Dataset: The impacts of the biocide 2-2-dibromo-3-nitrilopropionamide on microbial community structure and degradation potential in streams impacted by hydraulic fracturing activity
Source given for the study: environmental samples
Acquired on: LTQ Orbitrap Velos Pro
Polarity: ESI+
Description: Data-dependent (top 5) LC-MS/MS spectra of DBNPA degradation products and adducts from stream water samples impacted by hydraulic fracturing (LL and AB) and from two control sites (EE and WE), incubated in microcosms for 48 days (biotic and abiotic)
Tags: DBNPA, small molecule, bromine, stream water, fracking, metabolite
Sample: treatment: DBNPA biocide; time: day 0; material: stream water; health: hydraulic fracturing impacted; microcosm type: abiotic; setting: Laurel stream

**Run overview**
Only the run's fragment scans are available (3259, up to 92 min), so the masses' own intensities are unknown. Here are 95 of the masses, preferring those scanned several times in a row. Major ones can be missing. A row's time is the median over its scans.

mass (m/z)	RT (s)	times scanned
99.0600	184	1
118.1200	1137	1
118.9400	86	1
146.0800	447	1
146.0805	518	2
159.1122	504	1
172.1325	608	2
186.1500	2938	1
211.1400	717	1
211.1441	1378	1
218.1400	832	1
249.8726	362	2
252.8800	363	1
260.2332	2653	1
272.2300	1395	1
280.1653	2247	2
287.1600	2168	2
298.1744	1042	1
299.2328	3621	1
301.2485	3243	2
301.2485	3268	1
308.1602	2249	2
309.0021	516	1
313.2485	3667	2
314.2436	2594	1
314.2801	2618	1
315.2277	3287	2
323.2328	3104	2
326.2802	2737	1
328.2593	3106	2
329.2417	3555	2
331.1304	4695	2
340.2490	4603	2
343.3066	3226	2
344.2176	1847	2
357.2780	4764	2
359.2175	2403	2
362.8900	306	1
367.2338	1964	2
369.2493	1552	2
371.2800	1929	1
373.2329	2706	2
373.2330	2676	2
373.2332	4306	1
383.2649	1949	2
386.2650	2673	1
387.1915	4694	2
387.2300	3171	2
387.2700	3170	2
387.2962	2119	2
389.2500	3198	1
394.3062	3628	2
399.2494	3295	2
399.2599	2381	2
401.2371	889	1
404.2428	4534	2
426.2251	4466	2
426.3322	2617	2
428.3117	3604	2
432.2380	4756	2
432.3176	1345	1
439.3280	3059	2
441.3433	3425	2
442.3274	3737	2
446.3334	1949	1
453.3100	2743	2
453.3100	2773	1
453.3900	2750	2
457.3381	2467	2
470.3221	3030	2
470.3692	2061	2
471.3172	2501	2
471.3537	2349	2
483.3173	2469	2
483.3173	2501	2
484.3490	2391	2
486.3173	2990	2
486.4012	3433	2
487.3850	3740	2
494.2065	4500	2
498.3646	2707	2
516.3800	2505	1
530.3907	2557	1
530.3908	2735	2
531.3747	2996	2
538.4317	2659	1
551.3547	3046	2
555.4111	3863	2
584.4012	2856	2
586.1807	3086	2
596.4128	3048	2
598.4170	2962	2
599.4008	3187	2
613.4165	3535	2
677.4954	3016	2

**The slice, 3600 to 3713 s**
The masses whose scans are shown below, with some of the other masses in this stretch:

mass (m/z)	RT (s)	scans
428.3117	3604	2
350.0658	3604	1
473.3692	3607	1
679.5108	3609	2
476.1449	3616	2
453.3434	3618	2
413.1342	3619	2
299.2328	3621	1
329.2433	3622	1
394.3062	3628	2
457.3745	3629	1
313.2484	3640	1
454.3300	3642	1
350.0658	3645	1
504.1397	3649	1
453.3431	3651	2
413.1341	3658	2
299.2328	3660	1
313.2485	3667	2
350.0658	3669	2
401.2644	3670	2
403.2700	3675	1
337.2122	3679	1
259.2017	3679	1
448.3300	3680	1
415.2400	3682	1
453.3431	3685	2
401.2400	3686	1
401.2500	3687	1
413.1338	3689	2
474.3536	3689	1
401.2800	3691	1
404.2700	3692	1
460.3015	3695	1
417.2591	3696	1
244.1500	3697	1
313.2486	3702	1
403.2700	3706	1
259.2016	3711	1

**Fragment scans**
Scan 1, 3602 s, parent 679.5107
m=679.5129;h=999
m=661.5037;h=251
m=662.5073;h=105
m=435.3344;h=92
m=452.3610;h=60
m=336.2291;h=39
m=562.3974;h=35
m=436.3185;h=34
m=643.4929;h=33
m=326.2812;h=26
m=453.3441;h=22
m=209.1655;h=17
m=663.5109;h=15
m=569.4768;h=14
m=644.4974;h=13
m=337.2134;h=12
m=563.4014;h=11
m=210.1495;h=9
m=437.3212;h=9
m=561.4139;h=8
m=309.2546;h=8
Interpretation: Ion C36H67N6O6+, likely [M+H]+ of C36H66N6O6; structure open.
Structure candidates for C36H66N6O6 [M+H]+, most likely first: O=C1CCCCC(=O)NCCCCCCNC(=O)CCCCC(=O)NCCCCCCNC(=O)CCCCC(=O)NCCCCCCN1: 17%; something else: 83%
Annotated peaks: 209.1655 C12H21N2O+; 326.2812 C18H36N3O2+; 336.2291 C18H30N3O3+; 435.3344 C24H43N4O3+; 436.3185 C24H42N3O4+; 452.3610 C24H46N5O3+; 453.3441 C24H45N4O4+; 562.3974 C30H52N5O5+; 643.4929 C36H63N6O4+; 661.5037 C36H65N6O5+; 679.5129 C36H67N6O6+ precursor

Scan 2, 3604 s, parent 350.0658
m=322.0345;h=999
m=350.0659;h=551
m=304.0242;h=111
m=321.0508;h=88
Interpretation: Tentative composition C19H12NO6+. Possibly formed in the source.

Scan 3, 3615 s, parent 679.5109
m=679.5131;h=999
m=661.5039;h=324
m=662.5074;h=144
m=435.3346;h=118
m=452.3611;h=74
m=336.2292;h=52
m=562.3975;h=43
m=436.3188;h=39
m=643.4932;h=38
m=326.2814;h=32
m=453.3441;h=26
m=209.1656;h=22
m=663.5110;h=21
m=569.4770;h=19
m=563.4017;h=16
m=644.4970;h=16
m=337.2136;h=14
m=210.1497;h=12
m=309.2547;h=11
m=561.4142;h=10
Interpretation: Ion C36H67N6O6+, likely [M+H]+ of C36H66N6O6; structure open.
Structure candidates for C36H66N6O6 [M+H]+, most likely first: O=C1CCCCC(=O)NCCCCCCNC(=O)CCCCC(=O)NCCCCCCNC(=O)CCCCC(=O)NCCCCCCN1: 17%; something else: 83%
Annotated peaks: 209.1656 C12H21N2O+; 326.2814 C18H36N3O2+; 336.2292 C18H30N3O3+; 435.3346 C24H43N4O3+; 436.3188 C24H42N3O4+; 452.3611 C24H46N5O3+; 453.3441 C24H45N4O4+; 562.3975 C30H52N5O5+; 643.4932 C36H63N6O4+; 661.5039 C36H65N6O5+; 679.5131 C36H67N6O6+ precursor

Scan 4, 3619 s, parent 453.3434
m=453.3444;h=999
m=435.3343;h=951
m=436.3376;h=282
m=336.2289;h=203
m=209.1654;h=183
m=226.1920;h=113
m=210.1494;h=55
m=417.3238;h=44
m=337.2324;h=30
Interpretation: Tentatively O=C1CCCCC(=O)NCCCCCCNC(=O)CCCCC(=O)NCCCCCCN1 (C24H44N4O4, [M+H]+). Likely class: Lactams.
Structure candidates for C24H44N4O4 [M+H]+, most likely first: O=C1CCCCC(=O)NCCCCCCNC(=O)CCCCC(=O)NCCCCCCN1: 65%; O=C1CCCCCNC(=O)CCCCCNC(=O)CCCCCNC(=O)CCCCCN1: 8%; something else: 27%
Annotated peaks: 209.1654 C12H21N2O+; 210.1494 C12H20NO2+; 226.1920 C12H24N3O+; 336.2289 C18H30N3O3+; 417.3238 C24H41N4O2+; 435.3343 C24H43N4O3+; 453.3444 C24H45N4O4+ precursor

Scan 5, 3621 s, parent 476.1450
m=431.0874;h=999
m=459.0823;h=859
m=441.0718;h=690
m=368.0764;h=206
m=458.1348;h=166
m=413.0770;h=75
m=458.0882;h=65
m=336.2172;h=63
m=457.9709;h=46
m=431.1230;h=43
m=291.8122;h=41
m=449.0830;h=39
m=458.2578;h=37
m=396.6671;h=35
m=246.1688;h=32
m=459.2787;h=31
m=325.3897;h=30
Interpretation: Mass differences fit H2O to 458.1348, C2H7N to 431.0874. No formula scored well. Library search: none.

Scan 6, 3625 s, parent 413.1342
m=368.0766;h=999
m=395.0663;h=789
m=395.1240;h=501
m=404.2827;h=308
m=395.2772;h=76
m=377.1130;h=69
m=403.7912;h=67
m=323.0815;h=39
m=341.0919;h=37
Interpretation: Mass differences fit H2O to 395.1240, C2H7N to 368.0766. No formula scored well. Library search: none.

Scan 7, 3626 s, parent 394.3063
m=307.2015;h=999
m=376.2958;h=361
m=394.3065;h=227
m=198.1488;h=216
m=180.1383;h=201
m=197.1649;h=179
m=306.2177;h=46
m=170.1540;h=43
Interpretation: Ion C22H40N3O3+, likely [M+H]+ of C22H39N3O3; structure open.
Annotated peaks: 170.1540 C10H20NO+; 180.1383 C11H18NO+; 197.1649 C11H21N2O+; 198.1488 C11H20NO2+; 306.2177 C17H28N3O2+; 307.2015 C17H27N2O3+; 376.2958 C22H38N3O2+; 394.3065 C22H40N3O3+ precursor

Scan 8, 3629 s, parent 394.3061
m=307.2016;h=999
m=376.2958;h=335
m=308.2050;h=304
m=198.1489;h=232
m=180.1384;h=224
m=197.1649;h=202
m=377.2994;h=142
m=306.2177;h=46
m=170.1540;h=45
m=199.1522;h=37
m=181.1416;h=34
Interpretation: Ion C22H40N3O3+, likely [M+H]+ of C22H39N3O3; structure open.
Annotated peaks: 170.1540 C10H20NO+; 180.1384 C11H18NO+; 197.1649 C11H21N2O+; 198.1489 C11H20NO2+; 306.2177 C17H28N3O2+; 307.2016 C17H27N2O3+; 376.2958 C22H38N3O2+

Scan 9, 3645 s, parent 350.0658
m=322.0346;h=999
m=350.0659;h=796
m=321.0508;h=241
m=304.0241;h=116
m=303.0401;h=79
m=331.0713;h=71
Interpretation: Mass differences fit C2H4 to 322.0346, C2H6O to 304.0241. No formula scored well. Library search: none.

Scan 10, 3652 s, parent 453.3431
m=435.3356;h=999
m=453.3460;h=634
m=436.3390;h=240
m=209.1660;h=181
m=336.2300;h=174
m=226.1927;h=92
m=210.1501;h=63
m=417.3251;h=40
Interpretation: Tentatively O=C1CCCCC(=O)NCCCCCCNC(=O)CCCCC(=O)NCCCCCCN1 (C24H44N4O4, [M+H]+). Likely class: Lactams.
Structure candidates for C24H44N4O4 [M+H]+, most likely first: O=C1CCCCC(=O)NCCCCCCNC(=O)CCCCC(=O)NCCCCCCN1: 65%; O=C1CCCCCNC(=O)CCCCCNC(=O)CCCCCNC(=O)CCCCCN1: 8%; something else: 27%
Annotated peaks: 209.1660 C12H21N2O+; 210.1501 C12H20NO2+; 417.3251 C24H41N4O2+; 435.3356 C24H43N4O3+; 453.3460 C24H45N4O4+ precursor

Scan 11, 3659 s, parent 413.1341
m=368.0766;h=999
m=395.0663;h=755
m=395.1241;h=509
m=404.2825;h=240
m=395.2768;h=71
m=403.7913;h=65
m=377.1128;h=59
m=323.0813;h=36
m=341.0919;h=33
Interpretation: Mass differences fit H2O to 395.1241, C2H7N to 368.0766. No formula scored well. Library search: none.

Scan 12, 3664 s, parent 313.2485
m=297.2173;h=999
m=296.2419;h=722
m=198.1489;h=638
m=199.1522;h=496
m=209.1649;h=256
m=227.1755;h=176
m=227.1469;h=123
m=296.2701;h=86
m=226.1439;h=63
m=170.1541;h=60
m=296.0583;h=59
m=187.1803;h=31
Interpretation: Ion C17H33N2O3+, likely [M+H]+ of C17H32N2O3; structure open. This scan alone may not settle the call.
Annotated peaks: 170.1541 C10H20NO+; 198.1489 C11H20NO2+; 209.1649 C12H21N2O+; 226.1439 C12H20NO3+; 227.1755 C12H23N2O2+; 297.2173 C16H29N2O3+

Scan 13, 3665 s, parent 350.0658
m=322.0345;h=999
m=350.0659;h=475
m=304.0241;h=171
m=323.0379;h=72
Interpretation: Tentative composition C19H12NO6+. Possibly formed in the source.

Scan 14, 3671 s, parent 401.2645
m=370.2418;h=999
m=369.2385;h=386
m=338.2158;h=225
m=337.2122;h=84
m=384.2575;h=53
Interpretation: Tentative composition C20H37N2O6+. Some main peaks are unassigned, so the spectrum may be mixed.

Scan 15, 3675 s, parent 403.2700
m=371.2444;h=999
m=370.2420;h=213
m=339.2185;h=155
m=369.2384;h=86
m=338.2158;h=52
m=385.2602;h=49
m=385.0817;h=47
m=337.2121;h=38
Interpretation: Mass differences fit CH4O to 371.2444. Candidate ion formulas, none certain: C22H35N4O3+ 0.13. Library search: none.

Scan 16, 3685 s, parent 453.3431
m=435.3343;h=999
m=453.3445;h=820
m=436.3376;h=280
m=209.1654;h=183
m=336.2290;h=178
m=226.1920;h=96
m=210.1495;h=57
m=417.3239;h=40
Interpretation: Tentatively O=C1CCCCC(=O)NCCCCCCNC(=O)CCCCC(=O)NCCCCCCN1 (C24H44N4O4, [M+H]+).
Structure candidates for C24H44N4O4 [M+H]+, most likely first: O=C1CCCCC(=O)NCCCCCCNC(=O)CCCCC(=O)NCCCCCCN1: 65%; O=C1CCCCCNC(=O)CCCCCNC(=O)CCCCCNC(=O)CCCCCN1: 8%; something else: 27%
Annotated peaks: 209.1654 C12H21N2O+; 210.1495 C12H20NO2+; 226.1920 C12H24N3O+; 336.2290 C18H30N3O3+; 435.3343 C24H43N4O3+; 453.3445 C24H45N4O4+ precursor

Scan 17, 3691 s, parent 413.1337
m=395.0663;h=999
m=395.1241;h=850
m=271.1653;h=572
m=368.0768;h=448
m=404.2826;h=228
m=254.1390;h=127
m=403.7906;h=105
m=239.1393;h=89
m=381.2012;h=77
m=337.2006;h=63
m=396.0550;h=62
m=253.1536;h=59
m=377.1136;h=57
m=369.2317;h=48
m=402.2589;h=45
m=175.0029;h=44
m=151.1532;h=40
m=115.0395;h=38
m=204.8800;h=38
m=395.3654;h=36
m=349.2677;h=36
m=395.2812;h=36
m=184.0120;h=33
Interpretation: Mass differences fit H2O to 395.1241, C2H7N to 368.0768. No formula scored well. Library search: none.

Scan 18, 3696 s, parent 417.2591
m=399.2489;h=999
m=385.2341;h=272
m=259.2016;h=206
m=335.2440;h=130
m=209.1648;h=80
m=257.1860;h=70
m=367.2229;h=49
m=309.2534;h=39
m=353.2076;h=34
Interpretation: Tentative composition C20H37N2O7+.
Annotated peaks: 209.1648 C12H21N2O+; 257.1860 C13H25N2O3+; 259.2016 C13H27N2O3+; 335.2440 C17H35O6+; 367.2229 C19H31N2O5+; 385.2341 C19H33N2O6+; 399.2489 C20H35N2O6+

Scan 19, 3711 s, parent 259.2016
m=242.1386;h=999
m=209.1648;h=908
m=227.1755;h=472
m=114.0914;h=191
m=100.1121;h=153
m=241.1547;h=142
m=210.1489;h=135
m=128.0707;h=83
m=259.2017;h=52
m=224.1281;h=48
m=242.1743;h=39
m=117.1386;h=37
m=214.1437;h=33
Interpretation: Ion C13H27N2O3+, likely [M+H]+ of C13H26N2O3; structure open.
Structure candidates for C13H26N2O3 [M+H]+, most likely first: methyl 6-(6-aminohexylamino)-6-oxohexanoate, COC(=O)CCCCC(=O)NCCCCCCN: 47%; 7-(6-aminohexylamino)-7-oxoheptanoic acid, NCCCCCCNC(=O)CCCCCC(=O)O: 9%; something else: 44%
Annotated peaks: 100.1121 C6H14N+; 114.0914 C6H12NO+; 128.0707 C6H10NO2+; 209.1648 C12H21N2O+; 210.1489 C12H20NO2+; 227.1755 C12H23N2O2+; 259.2017 C13H27N2O3+ precursor

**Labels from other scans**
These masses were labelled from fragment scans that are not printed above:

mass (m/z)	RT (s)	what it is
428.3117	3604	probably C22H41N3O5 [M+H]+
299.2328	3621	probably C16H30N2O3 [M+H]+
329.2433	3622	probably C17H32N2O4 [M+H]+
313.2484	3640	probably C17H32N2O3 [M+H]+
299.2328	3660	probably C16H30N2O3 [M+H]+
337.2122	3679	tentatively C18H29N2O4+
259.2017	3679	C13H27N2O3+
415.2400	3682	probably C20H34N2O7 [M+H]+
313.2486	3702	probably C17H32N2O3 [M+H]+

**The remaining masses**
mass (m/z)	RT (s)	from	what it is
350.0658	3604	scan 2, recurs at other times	tentatively C19H12NO6+ (perhaps background, or a peak's tail)
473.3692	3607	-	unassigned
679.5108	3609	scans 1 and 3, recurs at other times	probably C36H66N6O6 [M+H]+ (perhaps background, or a peak's tail)
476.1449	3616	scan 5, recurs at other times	unassigned (perhaps background, or a peak's tail)
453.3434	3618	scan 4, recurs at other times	tentatively O=C1CCCCC(=O)NCCCCCCNC(=O)CCCCC(=O)NCCCCCCN1, C24H44N4O4 [M+H]+, usually a lab contaminant (perhaps background, or a peak's tail)
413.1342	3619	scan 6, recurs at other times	unassigned (perhaps background, or a peak's tail)
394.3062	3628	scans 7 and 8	probably C22H39N3O3 [M+H]+
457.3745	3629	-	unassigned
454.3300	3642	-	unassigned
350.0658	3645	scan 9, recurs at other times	unassigned (perhaps background, or a peak's tail)
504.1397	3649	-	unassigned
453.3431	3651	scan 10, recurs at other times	tentatively O=C1CCCCC(=O)NCCCCCCNC(=O)CCCCC(=O)NCCCCCCN1, C24H44N4O4 [M+H]+, usually a lab contaminant (perhaps background, or a peak's tail)
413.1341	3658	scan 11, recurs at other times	unassigned (perhaps background, or a peak's tail)
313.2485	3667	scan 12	probably C17H32N2O3 [M+H]+
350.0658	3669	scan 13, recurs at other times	tentatively C19H12NO6+ (perhaps background, or a peak's tail)
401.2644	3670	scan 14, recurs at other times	tentatively C20H37N2O6+ (the spectrum may be mixed) (perhaps background, or a peak's tail)
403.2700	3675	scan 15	unassigned
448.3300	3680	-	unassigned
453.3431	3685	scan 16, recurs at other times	tentatively O=C1CCCCC(=O)NCCCCCCNC(=O)CCCCC(=O)NCCCCCCN1, C24H44N4O4 [M+H]+, usually a lab contaminant (perhaps background, or a peak's tail)
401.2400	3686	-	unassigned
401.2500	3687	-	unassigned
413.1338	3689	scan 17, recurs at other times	unassigned (perhaps background, or a peak's tail)
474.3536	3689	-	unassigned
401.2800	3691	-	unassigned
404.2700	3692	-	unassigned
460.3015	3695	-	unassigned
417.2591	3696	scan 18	tentatively C20H37N2O7+
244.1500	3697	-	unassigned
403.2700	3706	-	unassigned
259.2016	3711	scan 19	probably C13H26N2O3 [M+H]+